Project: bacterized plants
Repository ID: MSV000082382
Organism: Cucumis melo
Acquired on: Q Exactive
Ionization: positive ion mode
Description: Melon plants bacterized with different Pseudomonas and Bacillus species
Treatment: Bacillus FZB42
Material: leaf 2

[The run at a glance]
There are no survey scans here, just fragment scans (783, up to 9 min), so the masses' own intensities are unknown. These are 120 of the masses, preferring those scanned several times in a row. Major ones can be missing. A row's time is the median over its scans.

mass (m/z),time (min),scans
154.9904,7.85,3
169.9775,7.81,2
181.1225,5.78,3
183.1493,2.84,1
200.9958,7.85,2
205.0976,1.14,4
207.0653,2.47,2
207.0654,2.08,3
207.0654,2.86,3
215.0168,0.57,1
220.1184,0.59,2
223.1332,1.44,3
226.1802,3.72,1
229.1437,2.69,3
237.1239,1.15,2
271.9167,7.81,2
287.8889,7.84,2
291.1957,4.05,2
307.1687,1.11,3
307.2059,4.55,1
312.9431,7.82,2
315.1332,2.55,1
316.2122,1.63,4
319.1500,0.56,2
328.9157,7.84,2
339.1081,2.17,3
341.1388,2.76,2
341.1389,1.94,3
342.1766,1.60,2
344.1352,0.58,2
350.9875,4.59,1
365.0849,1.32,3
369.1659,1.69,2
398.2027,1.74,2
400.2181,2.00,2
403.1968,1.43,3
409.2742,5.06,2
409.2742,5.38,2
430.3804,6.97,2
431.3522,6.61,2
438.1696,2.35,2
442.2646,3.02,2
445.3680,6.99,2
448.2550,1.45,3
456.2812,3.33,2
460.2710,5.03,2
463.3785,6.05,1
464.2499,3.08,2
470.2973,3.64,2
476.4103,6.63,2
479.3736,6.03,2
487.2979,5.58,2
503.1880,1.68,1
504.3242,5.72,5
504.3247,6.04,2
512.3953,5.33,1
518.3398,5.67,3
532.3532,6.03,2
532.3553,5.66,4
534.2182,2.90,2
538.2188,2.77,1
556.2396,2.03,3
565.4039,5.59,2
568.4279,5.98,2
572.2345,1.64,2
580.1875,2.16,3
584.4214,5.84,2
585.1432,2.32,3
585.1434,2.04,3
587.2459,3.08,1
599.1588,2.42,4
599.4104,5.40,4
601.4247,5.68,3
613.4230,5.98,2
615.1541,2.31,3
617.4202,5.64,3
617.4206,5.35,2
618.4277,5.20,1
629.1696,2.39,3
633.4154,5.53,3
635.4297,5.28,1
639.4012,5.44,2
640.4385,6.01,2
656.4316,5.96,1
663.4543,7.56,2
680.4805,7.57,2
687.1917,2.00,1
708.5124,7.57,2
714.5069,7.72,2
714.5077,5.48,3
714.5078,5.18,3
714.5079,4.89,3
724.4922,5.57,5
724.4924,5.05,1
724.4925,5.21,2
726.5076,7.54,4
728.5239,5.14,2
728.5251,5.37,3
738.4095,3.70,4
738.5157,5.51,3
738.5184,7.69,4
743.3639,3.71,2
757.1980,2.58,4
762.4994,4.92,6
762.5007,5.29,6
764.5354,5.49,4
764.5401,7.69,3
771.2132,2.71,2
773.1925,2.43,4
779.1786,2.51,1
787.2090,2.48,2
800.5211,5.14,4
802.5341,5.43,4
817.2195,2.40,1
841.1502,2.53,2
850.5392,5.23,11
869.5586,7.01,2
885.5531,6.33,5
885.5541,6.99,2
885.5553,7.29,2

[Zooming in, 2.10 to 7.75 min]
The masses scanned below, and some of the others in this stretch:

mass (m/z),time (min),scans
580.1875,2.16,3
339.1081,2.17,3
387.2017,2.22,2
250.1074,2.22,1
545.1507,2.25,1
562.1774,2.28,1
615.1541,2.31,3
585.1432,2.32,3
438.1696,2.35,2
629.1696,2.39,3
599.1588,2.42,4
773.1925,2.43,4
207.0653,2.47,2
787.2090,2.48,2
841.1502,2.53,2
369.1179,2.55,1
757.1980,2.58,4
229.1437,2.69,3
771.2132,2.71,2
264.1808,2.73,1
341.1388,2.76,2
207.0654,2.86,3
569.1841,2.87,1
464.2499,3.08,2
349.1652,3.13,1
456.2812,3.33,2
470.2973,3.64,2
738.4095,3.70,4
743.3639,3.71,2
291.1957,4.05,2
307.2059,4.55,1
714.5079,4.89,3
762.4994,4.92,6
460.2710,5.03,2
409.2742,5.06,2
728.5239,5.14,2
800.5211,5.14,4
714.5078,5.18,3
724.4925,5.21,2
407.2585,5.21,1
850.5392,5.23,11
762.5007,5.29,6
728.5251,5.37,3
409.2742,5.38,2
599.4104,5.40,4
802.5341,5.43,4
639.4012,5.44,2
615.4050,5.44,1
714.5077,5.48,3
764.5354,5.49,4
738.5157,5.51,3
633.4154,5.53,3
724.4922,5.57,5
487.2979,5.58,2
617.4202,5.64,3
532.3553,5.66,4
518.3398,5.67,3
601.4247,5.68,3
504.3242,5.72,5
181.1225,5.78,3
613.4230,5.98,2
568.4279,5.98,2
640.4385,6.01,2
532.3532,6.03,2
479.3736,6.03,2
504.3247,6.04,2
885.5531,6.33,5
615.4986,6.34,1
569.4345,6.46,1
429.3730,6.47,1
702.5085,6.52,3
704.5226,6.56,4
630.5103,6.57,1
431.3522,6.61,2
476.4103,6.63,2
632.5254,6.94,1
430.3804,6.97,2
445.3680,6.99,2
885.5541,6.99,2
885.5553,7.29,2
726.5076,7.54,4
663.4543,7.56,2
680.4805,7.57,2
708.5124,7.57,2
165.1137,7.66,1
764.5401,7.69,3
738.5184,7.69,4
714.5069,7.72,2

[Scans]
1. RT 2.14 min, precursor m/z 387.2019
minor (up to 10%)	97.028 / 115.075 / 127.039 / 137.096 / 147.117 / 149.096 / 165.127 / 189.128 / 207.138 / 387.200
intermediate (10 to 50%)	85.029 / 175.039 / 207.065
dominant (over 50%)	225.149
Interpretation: C19H31O8+; most likely C19H30O8 as [M+H]+. No structure assigned.
Structure candidates for C19H30O8 [M+H]+, most likely first: CC1=CC(=O)CC(C)(C)C1=CC(O)C(C)OC1OC(CO)C(O)C(O)C1O 10% | other 90%
Annotated peaks: m/z 85.029 C4H5O2+ | m/z 97.028 C5H5O2+ | m/z 115.075 C6H11O2+ | m/z 127.039 C6H7O3+ | m/z 137.096 C9H13O+ | m/z 147.117 C11H15+ | m/z 149.096 C10H13O+ | m/z 165.127 C11H17O+ | m/z 175.039 C10H7O3+ | m/z 189.128 C13H17O+ | m/z 207.065 C11H11O4+ | m/z 207.138 C13H19O2+ | m/z 225.149 C13H21O3+ | m/z 387.200 C19H31O8+ precursor

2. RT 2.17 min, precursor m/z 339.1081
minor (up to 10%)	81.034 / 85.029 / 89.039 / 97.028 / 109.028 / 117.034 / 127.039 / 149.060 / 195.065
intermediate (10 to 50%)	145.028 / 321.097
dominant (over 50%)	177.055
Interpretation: The ion is C16H19O8+. Likely class: Cinnamic acids and derivatives.
Annotated peaks: m/z 81.034 C5H5O+ | m/z 117.034 C8H5O+ | m/z 145.028 C9H5O2+ | m/z 177.055 C10H9O3+ | m/z 321.097 C16H17O7+ loss of H2O

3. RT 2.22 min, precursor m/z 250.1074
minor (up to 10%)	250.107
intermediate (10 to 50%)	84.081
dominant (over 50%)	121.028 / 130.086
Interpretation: C13H16NO4+; most likely C13H15NO4 as [M+H]+. No structure assigned.
Structure candidates for C13H15NO4 [M+H]+, most likely first: 1-(4-hydroxybenzoyl)piperidine-2-carboxylic acid, O=C(O)C1CCCCN1C(=O)c1ccc(O)cc1 12% | 1-(4-hydroxybenzoyl)-2-methylpyrrolidine-2-carboxylic acid, CC1(C(=O)O)CCCN1C(=O)c1ccc(O)cc1 5% | other 83%
Annotated peaks: m/z 84.081 C5H10N+ | m/z 121.028 C7H5O2+ | m/z 130.086 C6H12NO2+ | m/z 250.107 C13H16NO4+ precursor

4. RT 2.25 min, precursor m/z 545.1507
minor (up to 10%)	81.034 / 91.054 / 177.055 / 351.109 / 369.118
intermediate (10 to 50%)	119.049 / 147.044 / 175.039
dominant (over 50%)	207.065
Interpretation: The ion is C23H29O15+.
Annotated peaks: m/z 91.054 C7H7+ | m/z 119.049 C8H7O+ | m/z 147.044 C9H7O2+ | m/z 175.039 C10H7O3+ | m/z 207.065 C11H11O4+ | m/z 351.109 C17H19O8+

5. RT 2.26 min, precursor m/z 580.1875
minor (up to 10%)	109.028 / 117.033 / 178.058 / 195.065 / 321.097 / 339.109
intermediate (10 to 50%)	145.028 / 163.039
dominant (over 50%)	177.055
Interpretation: C23H34NO16+; most likely C23H30O16 as [M+NH4]+. No structure assigned. This ion alone may not settle the call.
Annotated peaks: m/z 145.028 C9H5O2+ | m/z 163.039 C9H7O3+ | m/z 177.055 C10H9O3+ | m/z 321.097 C16H17O7+ | m/z 339.109 C16H19O8+

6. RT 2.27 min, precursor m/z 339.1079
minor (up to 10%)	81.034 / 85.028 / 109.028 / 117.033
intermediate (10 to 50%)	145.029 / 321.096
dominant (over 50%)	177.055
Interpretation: The ion is C16H19O8+. Likely class: Cinnamic acids and derivatives.
Annotated peaks: m/z 81.034 C5H5O+ | m/z 109.028 C6H5O2+ | m/z 145.029 C9H5O2+ | m/z 177.055 C10H9O3+ | m/z 321.096 C16H17O7+ loss of H2O

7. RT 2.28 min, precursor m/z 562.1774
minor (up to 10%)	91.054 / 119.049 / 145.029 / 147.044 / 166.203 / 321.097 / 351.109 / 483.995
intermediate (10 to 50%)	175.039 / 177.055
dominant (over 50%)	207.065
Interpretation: The ion is C23H32NO15+. This ion alone may not settle the call.
Annotated peaks: m/z 119.049 C8H7O+ | m/z 145.029 C9H5O2+ | m/z 147.044 C9H7O2+ | m/z 175.039 C10H7O3+ | m/z 177.055 C10H9O3+ | m/z 207.065 C11H11O4+

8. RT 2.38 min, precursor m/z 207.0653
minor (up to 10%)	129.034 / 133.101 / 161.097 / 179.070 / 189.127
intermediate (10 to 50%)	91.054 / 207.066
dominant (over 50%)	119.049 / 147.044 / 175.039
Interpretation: The ion is C11H11O4+. Likely class: Cinnamic acids and derivatives.
Annotated peaks: m/z 91.054 C7H7+ | m/z 119.049 C8H7O+ loss of C3H4O3 | m/z 147.044 C9H7O2+ loss of C2H4O2 | m/z 175.039 C10H7O3+ loss of CH4O | m/z 207.066 C11H11O4+ precursor

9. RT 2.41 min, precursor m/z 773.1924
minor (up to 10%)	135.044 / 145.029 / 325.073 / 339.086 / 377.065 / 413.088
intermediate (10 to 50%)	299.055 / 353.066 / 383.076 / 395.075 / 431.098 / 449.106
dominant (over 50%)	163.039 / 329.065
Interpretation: C36H37O19+; most likely C36H36O19 as [M+H]+. No structure assigned. Likely class: Flavonoids.
Structure candidates for C36H36O19 [M+H]+, most likely first: O=C(C=Cc1ccc(O)c(O)c1)OCC1OC(OC2C(c3c(O)cc4oc(-c5ccc(O)c(O)c5)cc(=O)c4c3O)OC(CO)C(O)C2O)C(O)C(O)C1O (in silico) 14% | O=C(C=Cc1ccc(O)c(O)c1)OCC1OC(Oc2cc3oc(-c4ccc(O)c(O)c4)cc(=O)c3c(O)c2C2OC(CO)C(O)C(O)C2O)C(O)C(O)C1O (in silico) 6% | other 80%
Annotated peaks: m/z 135.044 C8H7O2+ | m/z 145.029 C9H5O2+ | m/z 163.039 C9H7O3+ | m/z 299.055 C16H11O6+ | m/z 329.065 C17H13O7+ | m/z 339.086 C19H15O6+ | m/z 353.066 C19H13O7+ | m/z 377.065 C21H13O7+ | m/z 383.076 C20H15O8+ | m/z 395.075 C21H15O8+ | m/z 413.088 C21H17O9+ | m/z 431.098 C21H19O10+

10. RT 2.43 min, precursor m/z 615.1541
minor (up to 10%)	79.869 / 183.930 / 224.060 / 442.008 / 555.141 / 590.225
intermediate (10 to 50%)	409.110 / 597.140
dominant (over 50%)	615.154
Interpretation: Formula only (level 4): C31H23FN4O9, [M+H]+.
Annotated peaks: m/z 224.060 C10H9FN2O3+• | m/z 555.141 C30H23N2O9+ loss of CHFN2 | m/z 597.140 C31H22FN4O8+ loss of H2O | m/z 615.154 C31H24FN4O9+ precursor

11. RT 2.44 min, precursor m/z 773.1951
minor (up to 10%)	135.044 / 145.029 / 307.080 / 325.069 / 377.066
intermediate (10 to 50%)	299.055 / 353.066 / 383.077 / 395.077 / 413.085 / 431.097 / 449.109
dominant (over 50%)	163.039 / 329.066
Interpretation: C36H37O19+; most likely C36H36O19 as [M+H]+. No structure assigned.
Structure candidates for C36H36O19 [M+H]+, most likely first: O=C(C=Cc1ccc(O)c(O)c1)OCC1OC(OC2C(c3c(O)cc4oc(-c5ccc(O)c(O)c5)cc(=O)c4c3O)OC(CO)C(O)C2O)C(O)C(O)C1O (in silico) 14% | O=C(C=Cc1ccc(O)c(O)c1)OCC1OC(Oc2cc3oc(-c4ccc(O)c(O)c4)cc(=O)c3c(O)c2C2OC(CO)C(O)C(O)C2O)C(O)C(O)C1O (in silico) 6% | other 80%
Annotated peaks: m/z 163.039 C9H7O3+ | m/z 299.055 C16H11O6+ | m/z 329.066 C17H13O7+ | m/z 353.066 C19H13O7+ | m/z 377.066 C21H13O7+ | m/z 383.077 C20H15O8+ | m/z 395.077 C21H15O8+ | m/z 413.085 C21H17O9+ | m/z 431.097 C21H19O10+ | m/z 449.109 C21H21O11+

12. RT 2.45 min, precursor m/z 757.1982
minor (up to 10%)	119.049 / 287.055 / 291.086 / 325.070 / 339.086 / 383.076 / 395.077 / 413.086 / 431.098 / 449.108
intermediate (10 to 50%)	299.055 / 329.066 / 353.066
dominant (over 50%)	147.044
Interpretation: [M+H]+ of C36H36O18: Isoorientin 2''-[p-coumaroyl-(->6)-glucoside], O=C(C=Cc1ccc(O)cc1)OCC1OC(OC2C(c3c(O)cc4oc(-c5ccc(O)c(O)c5)cc(=O)c4c3O)OC(CO)C(O)C2O)C(O)C(O)C1O, or an isomer much like it. Likely class: Flavonoids.
Structure candidates for C36H36O18 [M+H]+, most likely first: Isoorientin 2''-[p-coumaroyl-(->6)-glucoside], O=C(C=Cc1ccc(O)cc1)OCC1OC(OC2C(c3c(O)cc4oc(-c5ccc(O)c(O)c5)cc(=O)c4c3O)OC(CO)C(O)C2O)C(O)C(O)C1O 10% | O=C(C=Cc1ccc(O)cc1)OCC1OC(Oc2cc3oc(-c4ccc(O)c(O)c4)cc(=O)c3c(O)c2C2OC(CO)C(O)C(O)C2O)C(O)C(O)C1O (in silico) 7% | other 83%
Annotated peaks: m/z 119.049 C8H7O+ | m/z 147.044 C9H7O2+ | m/z 291.086 C15H15O6+ | m/z 299.055 C16H11O6+ | m/z 325.070 C18H13O6+ | m/z 329.066 C17H13O7+ | m/z 353.066 C19H13O7+ | m/z 383.076 C20H15O8+ | m/z 395.077 C21H15O8+ | m/z 413.086 C21H17O9+ | m/z 431.098 C21H19O10+ | m/z 449.108 C21H21O11+

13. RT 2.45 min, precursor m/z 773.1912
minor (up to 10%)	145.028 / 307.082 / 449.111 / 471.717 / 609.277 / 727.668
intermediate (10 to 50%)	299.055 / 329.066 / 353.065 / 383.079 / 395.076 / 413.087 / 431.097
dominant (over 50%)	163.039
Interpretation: C36H37O19+; most likely C36H36O19 as [M+H]+. No structure assigned. Likely class: Flavonoids.
Structure candidates for C36H36O19 [M+H]+, most likely first: O=C(C=Cc1ccc(O)c(O)c1)OCC1OC(OC2C(c3c(O)cc4oc(-c5ccc(O)c(O)c5)cc(=O)c4c3O)OC(CO)C(O)C2O)C(O)C(O)C1O (in silico) 14% | O=C(C=Cc1ccc(O)c(O)c1)OCC1OC(Oc2cc3oc(-c4ccc(O)c(O)c4)cc(=O)c3c(O)c2C2OC(CO)C(O)C(O)C2O)C(O)C(O)C1O (in silico) 6% | other 80%
Annotated peaks: m/z 145.028 C9H5O2+ | m/z 163.039 C9H7O3+ | m/z 299.055 C16H11O6+ | m/z 307.082 C15H15O7+ | m/z 329.066 C17H13O7+ | m/z 353.065 C19H13O7+ | m/z 395.076 C21H15O8+ | m/z 413.087 C21H17O9+ | m/z 431.097 C21H19O10+

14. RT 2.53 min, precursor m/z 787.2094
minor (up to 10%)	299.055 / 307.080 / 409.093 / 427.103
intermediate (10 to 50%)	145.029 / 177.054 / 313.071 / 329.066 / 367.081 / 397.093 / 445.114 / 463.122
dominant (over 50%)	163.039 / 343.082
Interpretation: C37H39O19+; most likely C37H38O19 as [M+H]+. No structure assigned. Likely class: Flavonoids.
Structure candidates for C37H38O19 [M+H]+, most likely first: COc1cc(-c2cc(=O)c3c(O)c(C4OC(CO)C(O)C(O)C4OC4OC(COC(=O)C=Cc5ccc(O)c(O)c5)C(O)C(O)C4O)c(O)cc3o2)ccc1O (in silico) 9% | COc1cc2oc(-c3ccc(O)c(O)c3)cc(=O)c2c(O)c1C1OC(CO)C(O)C(O)C1OC1OC(COC(=O)C=Cc2ccc(O)c(O)c2)C(O)C(O)C1O (in silico) 6% | other 85%
Annotated peaks: m/z 145.029 C9H5O2+ | m/z 163.039 C9H7O3+ | m/z 177.054 C10H9O3+ | m/z 299.055 C16H11O6+ | m/z 313.071 C17H13O6+ | m/z 329.066 C17H13O7+ | m/z 343.082 C18H15O7+ | m/z 367.081 C20H15O7+ | m/z 397.093 C21H17O8+ | m/z 409.093 C22H17O8+ | m/z 427.103 C22H19O9+ | m/z 445.114 C22H21O10+ | m/z 463.122 C22H23O11+

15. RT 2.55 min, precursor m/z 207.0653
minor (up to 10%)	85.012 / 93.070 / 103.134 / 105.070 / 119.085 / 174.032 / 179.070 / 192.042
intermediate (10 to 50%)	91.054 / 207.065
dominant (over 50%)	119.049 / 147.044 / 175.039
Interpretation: The ion is C11H11O4+. Likely class: Cinnamic acids and derivatives. May be an in-source fragment.
Annotated peaks: m/z 91.054 C7H7+ | m/z 119.049 C8H7O+ loss of C3H4O3 | m/z 147.044 C9H7O2+ loss of C2H4O2 | m/z 175.039 C10H7O3+ loss of CH4O | m/z 179.070 C10H11O3+ loss of CO | m/z 207.065 C11H11O4+ precursor

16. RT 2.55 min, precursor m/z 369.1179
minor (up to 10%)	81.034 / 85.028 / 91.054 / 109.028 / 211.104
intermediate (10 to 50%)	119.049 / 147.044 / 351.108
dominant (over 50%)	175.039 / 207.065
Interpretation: The ion is C17H21O9+. Likely class: Cinnamic acids and derivatives.
Annotated peaks: m/z 81.034 C5H5O+ | m/z 85.028 C4H5O2+ | m/z 109.028 C6H5O2+ | m/z 119.049 C8H7O+ | m/z 147.044 C9H7O2+ | m/z 175.039 C10H7O3+ | m/z 207.065 C11H11O4+ | m/z 351.108 C17H19O8+ loss of H2O

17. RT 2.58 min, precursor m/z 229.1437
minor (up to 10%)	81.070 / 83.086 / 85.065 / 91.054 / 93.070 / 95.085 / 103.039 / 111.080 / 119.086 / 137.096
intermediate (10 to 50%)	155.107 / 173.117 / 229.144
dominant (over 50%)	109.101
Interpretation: C12H21O4+; most likely C12H20O4 as [M+H]+. No structure assigned.
Annotated peaks: m/z 81.070 C6H9+ | m/z 83.086 C6H11+ | m/z 95.085 C7H11+ | m/z 109.101 C8H13+ | m/z 119.086 C9H11+ | m/z 137.096 C9H13O+ loss of C3H8O3 | m/z 155.107 C9H15O2+ loss of C3H6O2 | m/z 173.117 C9H17O3+ loss of C3H4O | m/z 229.144 C12H21O4+ precursor

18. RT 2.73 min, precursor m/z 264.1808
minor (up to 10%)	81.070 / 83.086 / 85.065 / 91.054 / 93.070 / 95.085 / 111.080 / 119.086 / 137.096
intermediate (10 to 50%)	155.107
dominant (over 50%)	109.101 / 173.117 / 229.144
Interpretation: Tentatively the lipid MG 9:1;O (C12H22O5, [M+NH4]+).
Annotated peaks: m/z 109.101 C8H13+ | m/z 119.086 C9H11+ | m/z 137.096 C9H13O+ | m/z 155.107 C9H15O2+ | m/z 173.117 C9H17O3+ loss of C3H9NO2 | m/z 229.144 C12H21O4+ loss of H2O + NH3

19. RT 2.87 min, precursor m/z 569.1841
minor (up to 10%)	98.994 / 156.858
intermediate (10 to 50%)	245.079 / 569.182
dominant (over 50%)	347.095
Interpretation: The ion is C24H34NaO14+.
Annotated peaks: m/z 245.079 C12H14NaO4+ | m/z 347.095 C12H20NaO10+ | m/z 569.182 C24H34NaO14+ precursor

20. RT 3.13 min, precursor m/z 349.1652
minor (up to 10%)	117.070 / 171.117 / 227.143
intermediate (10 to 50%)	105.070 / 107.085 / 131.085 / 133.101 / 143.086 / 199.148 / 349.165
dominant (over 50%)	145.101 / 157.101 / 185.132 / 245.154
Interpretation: Best ion formula, uncertain: C19H25O6+.
Annotated peaks: m/z 105.070 C8H9+ | m/z 107.085 C8H11+ | m/z 117.070 C9H9+ | m/z 131.085 C10H11+ | m/z 133.101 C10H13+ | m/z 143.086 C11H11+ | m/z 145.101 C11H13+ | m/z 157.101 C12H13+ | m/z 171.117 C13H15+ | m/z 185.132 C14H17+ | m/z 199.148 C15H19+ | m/z 227.143 C16H19O+ | m/z 245.154 C16H21O2+ | m/z 349.165 C19H25O6+ precursor

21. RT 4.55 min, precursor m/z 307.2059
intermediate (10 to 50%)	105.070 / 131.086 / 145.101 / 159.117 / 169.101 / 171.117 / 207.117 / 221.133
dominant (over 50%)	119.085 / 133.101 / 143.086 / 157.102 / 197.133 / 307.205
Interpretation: Best ion formula, uncertain: C22H27O+.
Annotated peaks: m/z 105.070 C8H9+ | m/z 119.085 C9H11+ | m/z 131.086 C10H11+ | m/z 133.101 C10H13+ | m/z 143.086 C11H11+ | m/z 145.101 C11H13+ | m/z 157.102 C12H13+ | m/z 159.117 C12H15+ | m/z 169.101 C13H13+ | m/z 171.117 C13H15+ | m/z 197.133 C15H17+ | m/z 207.117 C16H15+ | m/z 221.133 C17H17+ loss of C5H10O | m/z 307.205 C22H27O+ precursor

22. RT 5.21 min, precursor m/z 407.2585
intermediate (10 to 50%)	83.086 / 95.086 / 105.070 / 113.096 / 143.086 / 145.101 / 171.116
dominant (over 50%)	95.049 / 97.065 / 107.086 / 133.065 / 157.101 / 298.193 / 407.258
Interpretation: Best ion formula, uncertain: C27H35O3+.
Annotated peaks: m/z 83.086 C6H11+ | m/z 95.049 C6H7O+ | m/z 95.086 C7H11+ | m/z 97.065 C6H9O+ | m/z 105.070 C8H9+ | m/z 107.086 C8H11+ | m/z 113.096 C7H13O+ | m/z 133.065 C9H9O+ | m/z 143.086 C11H11+ | m/z 145.101 C11H13+ | m/z 157.101 C12H13+ | m/z 171.116 C13H15+ | m/z 298.193 C20H26O2+• | m/z 407.258 C27H35O3+ precursor

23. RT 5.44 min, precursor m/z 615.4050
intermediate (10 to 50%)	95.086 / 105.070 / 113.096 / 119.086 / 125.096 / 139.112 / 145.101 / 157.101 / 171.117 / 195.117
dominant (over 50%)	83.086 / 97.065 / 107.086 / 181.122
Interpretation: The ion is C40H55O5+. This ion alone may not settle the call.
Annotated peaks: m/z 83.086 C6H11+ | m/z 95.086 C7H11+ | m/z 97.065 C6H9O+ | m/z 105.070 C8H9+ | m/z 107.086 C8H11+ | m/z 113.096 C7H13O+ | m/z 119.086 C9H11+ | m/z 125.096 C8H13O+ | m/z 139.112 C9H15O+ | m/z 145.101 C11H13+ | m/z 157.101 C12H13+ | m/z 171.117 C13H15+ | m/z 181.122 C11H17O2+ | m/z 195.117 C15H15+

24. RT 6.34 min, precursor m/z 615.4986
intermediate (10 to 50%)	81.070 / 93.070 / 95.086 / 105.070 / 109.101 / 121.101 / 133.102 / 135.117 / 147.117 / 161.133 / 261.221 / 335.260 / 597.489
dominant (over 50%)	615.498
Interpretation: The ion is C39H67O5+. Likely class: Glycerolipids.
Annotated peaks: m/z 81.070 C6H9+ | m/z 93.070 C7H9+ | m/z 95.086 C7H11+ | m/z 105.070 C8H9+ | m/z 109.101 C8H13+ | m/z 121.101 C9H13+ | m/z 133.102 C10H13+ | m/z 135.117 C10H15+ | m/z 147.117 C11H15+ | m/z 161.133 C12H17+ | m/z 261.221 C18H29O+ | m/z 597.489 C39H65O4+ loss of H2O | m/z 615.498 C39H67O5+ precursor

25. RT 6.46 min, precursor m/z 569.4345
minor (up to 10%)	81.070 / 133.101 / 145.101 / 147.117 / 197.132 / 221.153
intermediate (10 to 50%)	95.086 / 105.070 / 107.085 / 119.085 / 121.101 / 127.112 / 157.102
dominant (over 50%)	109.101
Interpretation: C40H57O2+; most likely C40H56O2 as [M+H]+. No structure assigned. Likely class: Prenol lipids.
Annotated peaks: m/z 81.070 C6H9+ | m/z 95.086 C7H11+ | m/z 105.070 C8H9+ | m/z 107.085 C8H11+ | m/z 109.101 C8H13+ | m/z 119.085 C9H11+ | m/z 121.101 C9H13+ | m/z 127.112 C8H15O+ | m/z 133.101 C10H13+ | m/z 145.101 C11H13+ | m/z 147.117 C11H15+ | m/z 157.102 C12H13+ | m/z 197.132 C15H17+ | m/z 221.153 C14H21O2+

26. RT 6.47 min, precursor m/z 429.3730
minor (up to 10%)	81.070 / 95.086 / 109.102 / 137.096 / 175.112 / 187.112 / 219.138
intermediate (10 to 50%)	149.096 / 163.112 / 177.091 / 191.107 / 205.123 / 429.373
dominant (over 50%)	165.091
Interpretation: The ion is C29H49O2+. Likely class: Prenol lipids.
Annotated peaks: m/z 81.070 C6H9+ | m/z 95.086 C7H11+ | m/z 137.096 C9H13O+ | m/z 149.096 C10H13O+ | m/z 163.112 C11H15O+ | m/z 165.091 C10H13O2+ | m/z 175.112 C12H15O+ | m/z 177.091 C11H13O2+ | m/z 191.107 C12H15O2+ | m/z 205.123 C13H17O2+ | m/z 219.138 C14H19O2+ | m/z 429.373 C29H49O2+ precursor

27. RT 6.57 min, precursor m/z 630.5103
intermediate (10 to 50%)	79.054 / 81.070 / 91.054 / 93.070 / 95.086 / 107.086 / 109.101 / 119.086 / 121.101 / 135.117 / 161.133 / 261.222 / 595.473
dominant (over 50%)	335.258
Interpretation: [M+NH4]+ of DG 18:3_18:3, C39H64O5 (rule-based lipid annotation).
Annotated peaks: m/z 79.054 C6H7+ | m/z 81.070 C6H9+ | m/z 91.054 C7H7+ | m/z 93.070 C7H9+ | m/z 95.086 C7H11+ | m/z 107.086 C8H11+ | m/z 109.101 C8H13+ | m/z 119.086 C9H11+ | m/z 121.101 C9H13+ | m/z 135.117 C10H15+ | m/z 161.133 C12H17+ | m/z 261.222 C18H29O+ | m/z 335.258 C21H35O3+ | m/z 595.473 C39H63O4+ loss of H2O + NH3

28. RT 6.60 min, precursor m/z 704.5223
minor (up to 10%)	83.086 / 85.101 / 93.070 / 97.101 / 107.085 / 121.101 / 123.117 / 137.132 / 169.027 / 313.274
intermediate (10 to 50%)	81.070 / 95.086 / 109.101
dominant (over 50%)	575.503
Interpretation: The ion is C38H75NO8P+. Likely class: Glycerophospholipids.
Annotated peaks: m/z 81.070 C6H9+ | m/z 85.101 C6H13+ | m/z 93.070 C7H9+ | m/z 95.086 C7H11+ | m/z 109.101 C8H13+ | m/z 169.027 C4H10O5P+ | m/z 575.503 C37H67O4+

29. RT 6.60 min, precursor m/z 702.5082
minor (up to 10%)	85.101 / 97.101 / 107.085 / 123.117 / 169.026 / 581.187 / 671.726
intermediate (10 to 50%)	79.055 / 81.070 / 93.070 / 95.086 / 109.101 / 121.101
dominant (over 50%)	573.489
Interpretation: The ion is C38H73NO8P+. Likely class: Glycerophospholipids.
Annotated peaks: m/z 79.055 C6H7+ | m/z 81.070 C6H9+ | m/z 85.101 C6H13+ | m/z 93.070 C7H9+ | m/z 95.086 C7H11+ | m/z 97.101 C7H13+ | m/z 107.085 C8H11+ | m/z 109.101 C8H13+ | m/z 121.101 C9H13+ | m/z 123.117 C9H15+ | m/z 169.026 C4H10O5P+ | m/z 573.489 C37H65O4+

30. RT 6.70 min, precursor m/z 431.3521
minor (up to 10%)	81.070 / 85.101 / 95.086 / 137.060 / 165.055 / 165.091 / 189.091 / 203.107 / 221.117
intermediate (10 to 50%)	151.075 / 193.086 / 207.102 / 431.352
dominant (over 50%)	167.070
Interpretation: The ion is C28H47O3+.
Annotated peaks: m/z 81.070 C6H9+ | m/z 85.101 C6H13+ | m/z 95.086 C7H11+ | m/z 137.060 C8H9O2+ | m/z 151.075 C9H11O2+ | m/z 165.055 C9H9O3+ | m/z 165.091 C10H13O2+ | m/z 167.070 C9H11O3+ | m/z 189.091 C12H13O2+ | m/z 193.086 C11H13O3+ | m/z 203.107 C13H15O2+ | m/z 207.102 C12H15O3+ | m/z 221.117 C13H17O3+ | m/z 431.352 C28H47O3+ precursor

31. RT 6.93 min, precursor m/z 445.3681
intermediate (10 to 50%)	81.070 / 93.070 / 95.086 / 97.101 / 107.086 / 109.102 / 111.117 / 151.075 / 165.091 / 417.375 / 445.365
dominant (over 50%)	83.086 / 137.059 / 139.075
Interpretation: The ion is C29H49O3+.
Annotated peaks: m/z 81.070 C6H9+ | m/z 83.086 C6H11+ | m/z 93.070 C7H9+ | m/z 95.086 C7H11+ | m/z 97.101 C7H13+ | m/z 107.086 C8H11+ | m/z 109.102 C8H13+ | m/z 111.117 C8H15+ | m/z 137.059 C8H9O2+ | m/z 139.075 C8H11O2+ | m/z 151.075 C9H11O2+ | m/z 165.091 C10H13O2+ | m/z 445.365 C29H49O3+ precursor

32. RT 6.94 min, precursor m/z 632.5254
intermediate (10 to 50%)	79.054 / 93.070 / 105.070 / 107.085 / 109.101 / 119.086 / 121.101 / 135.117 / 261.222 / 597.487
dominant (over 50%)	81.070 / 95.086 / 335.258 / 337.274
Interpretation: Fragments are those of a diacylglycerol. Mass fits DG 18:2_18:3, C39H66O5, as [M+NH4]+.
Annotated peaks: m/z 79.054 C6H7+ | m/z 81.070 C6H9+ | m/z 93.070 C7H9+ | m/z 95.086 C7H11+ | m/z 105.070 C8H9+ | m/z 107.085 C8H11+ | m/z 109.101 C8H13+ | m/z 119.086 C9H11+ | m/z 121.101 C9H13+ | m/z 135.117 C10H15+ | m/z 261.222 C18H29O+ | m/z 335.258 C21H35O3+ | m/z 337.274 C21H37O3+ | m/z 597.487 C39H65O4+ loss of H2O + NH3

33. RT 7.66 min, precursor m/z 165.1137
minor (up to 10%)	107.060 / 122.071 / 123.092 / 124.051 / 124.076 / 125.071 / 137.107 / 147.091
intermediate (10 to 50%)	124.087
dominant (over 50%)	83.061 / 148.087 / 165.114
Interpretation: The ion is C8H13N4+.
Annotated peaks: m/z 83.061 C4H7N2+ loss of C4H6N2 | m/z 107.060 C6H7N2+ loss of C2H6N2 | m/z 123.092 C7H11N2+ loss of CH2N2 | m/z 124.087 C6H10N3+ loss of C2H3N | m/z 148.087 C8H10N3+ loss of NH3 | m/z 165.114 C8H13N4+ precursor

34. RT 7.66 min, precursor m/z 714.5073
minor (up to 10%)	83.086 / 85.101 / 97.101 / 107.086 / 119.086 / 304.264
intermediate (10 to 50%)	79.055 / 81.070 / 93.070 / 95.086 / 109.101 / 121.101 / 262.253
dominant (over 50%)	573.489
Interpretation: PE 34:3, C39H72NO8P, [M+H]+; phosphatidylethanolamine by its class-specific fragments.
Annotated peaks: m/z 79.055 C6H7+ | m/z 81.070 C6H9+ | m/z 83.086 C6H11+ | m/z 85.101 C6H13+ | m/z 93.070 C7H9+ | m/z 95.086 C7H11+ | m/z 97.101 C7H13+ | m/z 107.086 C8H11+ | m/z 109.101 C8H13+ | m/z 119.086 C9H11+ | m/z 121.101 C9H13+ | m/z 262.253 C18H32N+ | m/z 304.264 C20H34NO+ | m/z 573.489 C37H65O4+

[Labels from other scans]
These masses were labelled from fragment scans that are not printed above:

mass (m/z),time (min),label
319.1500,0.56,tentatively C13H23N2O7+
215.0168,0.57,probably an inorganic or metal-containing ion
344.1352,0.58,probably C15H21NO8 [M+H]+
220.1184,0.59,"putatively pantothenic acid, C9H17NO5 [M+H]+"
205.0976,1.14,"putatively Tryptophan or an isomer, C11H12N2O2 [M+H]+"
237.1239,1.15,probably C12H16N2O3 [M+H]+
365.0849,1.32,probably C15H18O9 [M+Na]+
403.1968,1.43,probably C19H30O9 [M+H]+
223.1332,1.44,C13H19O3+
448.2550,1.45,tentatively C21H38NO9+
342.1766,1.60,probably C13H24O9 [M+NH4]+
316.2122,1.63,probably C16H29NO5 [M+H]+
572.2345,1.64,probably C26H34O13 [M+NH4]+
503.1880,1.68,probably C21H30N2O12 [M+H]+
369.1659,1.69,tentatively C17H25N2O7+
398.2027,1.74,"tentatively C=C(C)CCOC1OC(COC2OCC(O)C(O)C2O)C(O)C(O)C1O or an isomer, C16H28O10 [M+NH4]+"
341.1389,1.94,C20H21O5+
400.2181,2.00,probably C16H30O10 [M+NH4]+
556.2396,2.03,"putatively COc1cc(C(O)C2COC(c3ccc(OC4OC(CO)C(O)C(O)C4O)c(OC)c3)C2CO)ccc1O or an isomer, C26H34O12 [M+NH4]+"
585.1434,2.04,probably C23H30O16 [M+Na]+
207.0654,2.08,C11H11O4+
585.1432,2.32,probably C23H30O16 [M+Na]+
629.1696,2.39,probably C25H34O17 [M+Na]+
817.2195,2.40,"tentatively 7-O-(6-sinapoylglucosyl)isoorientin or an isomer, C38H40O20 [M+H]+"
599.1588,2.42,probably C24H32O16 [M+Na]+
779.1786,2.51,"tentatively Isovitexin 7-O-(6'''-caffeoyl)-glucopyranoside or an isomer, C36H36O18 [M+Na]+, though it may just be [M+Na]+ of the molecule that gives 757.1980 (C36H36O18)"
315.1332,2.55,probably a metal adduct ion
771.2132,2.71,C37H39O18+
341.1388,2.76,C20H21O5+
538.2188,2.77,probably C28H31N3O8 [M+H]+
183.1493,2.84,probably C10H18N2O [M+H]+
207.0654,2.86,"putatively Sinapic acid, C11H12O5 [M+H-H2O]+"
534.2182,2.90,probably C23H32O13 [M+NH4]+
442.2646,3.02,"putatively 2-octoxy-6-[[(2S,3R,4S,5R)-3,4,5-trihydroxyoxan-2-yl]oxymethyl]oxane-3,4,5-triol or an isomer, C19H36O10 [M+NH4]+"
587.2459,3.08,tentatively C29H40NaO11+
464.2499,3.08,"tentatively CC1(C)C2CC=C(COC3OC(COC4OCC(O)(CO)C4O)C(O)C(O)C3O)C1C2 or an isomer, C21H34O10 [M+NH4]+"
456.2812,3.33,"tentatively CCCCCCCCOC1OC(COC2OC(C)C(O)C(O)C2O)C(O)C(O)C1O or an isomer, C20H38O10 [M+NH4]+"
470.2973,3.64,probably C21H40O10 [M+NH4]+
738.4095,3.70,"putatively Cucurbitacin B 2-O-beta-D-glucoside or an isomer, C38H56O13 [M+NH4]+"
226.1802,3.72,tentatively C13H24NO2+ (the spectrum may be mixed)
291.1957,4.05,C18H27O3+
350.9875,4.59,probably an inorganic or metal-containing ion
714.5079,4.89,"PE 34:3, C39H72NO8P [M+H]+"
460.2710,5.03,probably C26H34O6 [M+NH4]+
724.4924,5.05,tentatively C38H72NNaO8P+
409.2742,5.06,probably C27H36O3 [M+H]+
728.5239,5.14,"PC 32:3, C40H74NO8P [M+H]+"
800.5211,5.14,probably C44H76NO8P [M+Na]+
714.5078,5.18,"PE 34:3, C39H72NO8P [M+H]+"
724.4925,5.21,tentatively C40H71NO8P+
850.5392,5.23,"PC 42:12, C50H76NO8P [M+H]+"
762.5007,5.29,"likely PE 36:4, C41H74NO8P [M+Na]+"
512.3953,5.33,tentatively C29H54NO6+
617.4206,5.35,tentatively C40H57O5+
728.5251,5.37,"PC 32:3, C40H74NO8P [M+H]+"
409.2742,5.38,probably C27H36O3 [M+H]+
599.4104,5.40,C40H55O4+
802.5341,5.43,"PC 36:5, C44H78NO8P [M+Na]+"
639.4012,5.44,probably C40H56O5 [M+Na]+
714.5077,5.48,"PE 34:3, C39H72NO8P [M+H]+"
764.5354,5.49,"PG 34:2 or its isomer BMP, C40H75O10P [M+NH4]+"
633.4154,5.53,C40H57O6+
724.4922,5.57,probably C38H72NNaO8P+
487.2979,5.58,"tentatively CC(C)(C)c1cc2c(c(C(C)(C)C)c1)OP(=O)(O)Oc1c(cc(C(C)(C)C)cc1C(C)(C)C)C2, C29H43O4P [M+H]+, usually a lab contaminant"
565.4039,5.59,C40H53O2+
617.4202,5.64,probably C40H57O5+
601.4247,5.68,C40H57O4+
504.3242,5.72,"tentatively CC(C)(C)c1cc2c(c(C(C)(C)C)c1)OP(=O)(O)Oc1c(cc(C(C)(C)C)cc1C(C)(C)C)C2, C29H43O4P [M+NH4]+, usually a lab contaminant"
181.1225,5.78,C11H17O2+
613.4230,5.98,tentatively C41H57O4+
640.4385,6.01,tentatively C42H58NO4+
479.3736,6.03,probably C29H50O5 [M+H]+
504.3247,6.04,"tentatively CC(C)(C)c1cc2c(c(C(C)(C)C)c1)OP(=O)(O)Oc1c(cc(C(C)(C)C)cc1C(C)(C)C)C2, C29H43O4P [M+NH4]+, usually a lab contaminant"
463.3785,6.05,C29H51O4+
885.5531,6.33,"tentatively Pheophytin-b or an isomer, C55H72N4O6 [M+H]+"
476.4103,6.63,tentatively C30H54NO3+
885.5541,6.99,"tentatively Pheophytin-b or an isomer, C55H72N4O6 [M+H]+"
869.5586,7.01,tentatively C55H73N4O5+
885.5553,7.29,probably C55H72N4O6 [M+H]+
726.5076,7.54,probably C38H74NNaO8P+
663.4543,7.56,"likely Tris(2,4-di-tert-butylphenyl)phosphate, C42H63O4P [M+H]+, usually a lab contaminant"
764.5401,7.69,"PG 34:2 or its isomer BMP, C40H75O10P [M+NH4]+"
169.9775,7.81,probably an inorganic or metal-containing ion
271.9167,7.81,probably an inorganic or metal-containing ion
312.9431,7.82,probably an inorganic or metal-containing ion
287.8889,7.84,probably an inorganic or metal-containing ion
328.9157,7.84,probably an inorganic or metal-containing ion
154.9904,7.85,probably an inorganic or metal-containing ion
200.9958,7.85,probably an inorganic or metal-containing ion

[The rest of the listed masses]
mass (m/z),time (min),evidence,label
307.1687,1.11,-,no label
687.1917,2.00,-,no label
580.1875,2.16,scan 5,probably C23H30O16 [M+NH4]+
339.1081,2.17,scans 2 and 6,C16H19O8+
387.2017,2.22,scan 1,probably C19H30O8 [M+H]+
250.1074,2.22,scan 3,probably C13H15NO4 [M+H]+
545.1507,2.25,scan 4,C23H29O15+
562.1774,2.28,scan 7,probably C23H32NO15+
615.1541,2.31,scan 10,probably C31H23FN4O9 [M+H]+
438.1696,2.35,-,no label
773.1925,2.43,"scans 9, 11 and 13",probably C36H36O19 [M+H]+
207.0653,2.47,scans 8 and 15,C11H11O4+
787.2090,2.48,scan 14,probably C37H38O19 [M+H]+
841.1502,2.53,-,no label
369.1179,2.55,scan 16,C17H21O9+
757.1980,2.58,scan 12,"Isoorientin 2''-[p-coumaroyl-(->6)-glucoside] or an isomer, C36H36O18 [M+H]+"
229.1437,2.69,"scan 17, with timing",probably [M+H-H2O]+ of the molecule that gives 264.1808 (tentatively MG 9:1;O)
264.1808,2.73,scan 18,"tentatively MG 9:1;O, C12H22O5 [M+NH4]+"
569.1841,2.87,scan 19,C24H34NaO14+
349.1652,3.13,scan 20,tentatively C19H25O6+
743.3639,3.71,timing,probably [M+Na]+ of the molecule that gives 738.4095 (putatively Cucurbitacin B 2-O-beta-D-glucoside or an isomer)
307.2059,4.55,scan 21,tentatively C22H27O+
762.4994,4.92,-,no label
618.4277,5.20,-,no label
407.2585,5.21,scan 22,tentatively C27H35O3+
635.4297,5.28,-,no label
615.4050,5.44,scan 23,probably C40H55O5+
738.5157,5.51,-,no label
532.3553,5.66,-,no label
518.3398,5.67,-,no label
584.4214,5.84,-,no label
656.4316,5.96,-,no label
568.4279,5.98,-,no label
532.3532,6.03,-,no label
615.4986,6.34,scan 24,C39H67O5+
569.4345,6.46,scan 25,probably C40H56O2 [M+H]+
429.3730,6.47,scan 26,C29H49O2+
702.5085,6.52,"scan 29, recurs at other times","C38H73NO8P+ (perhaps background, or a peak's tail)"
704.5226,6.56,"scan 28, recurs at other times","C38H75NO8P+ (perhaps background, or a peak's tail)"
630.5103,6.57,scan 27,"DG 18:3_18:3, C39H64O5 [M+NH4]+"
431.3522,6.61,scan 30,C28H47O3+
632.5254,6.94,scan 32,"DG 18:2_18:3, C39H66O5 [M+NH4]+"
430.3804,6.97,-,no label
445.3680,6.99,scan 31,C29H49O3+
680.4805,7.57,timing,"probably [M+NH4]+ of the molecule that gives 663.4543 (likely Tris(2,4-di-tert-butylphenyl)phosphate), usually a lab contaminant"
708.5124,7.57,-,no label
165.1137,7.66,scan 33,C8H13N4+
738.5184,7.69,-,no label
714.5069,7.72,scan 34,"PE 34:3, C39H72NO8P [M+H]+"

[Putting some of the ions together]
- At 2.73 min, 2 masses probably come from one molecule, tentatively MG 9:1;O (C12H22O5): 264.1808 [M+NH4]+ and 229.1437 [M+H-H2O]+.
- At 3.70 min, 2 masses probably come from one molecule, putatively Cucurbitacin B 2-O-beta-D-glucoside or an isomer (C38H56O13): 738.4095 [M+NH4]+ and 743.3639 [M+Na]+.
- At 7.56 min, 2 masses probably come from one molecule, likely Tris(2,4-di-tert-butylphenyl)phosphate (C42H63O4P), usually a lab contaminant: 663.4543 [M+H]+ and 680.4805 [M+NH4]+.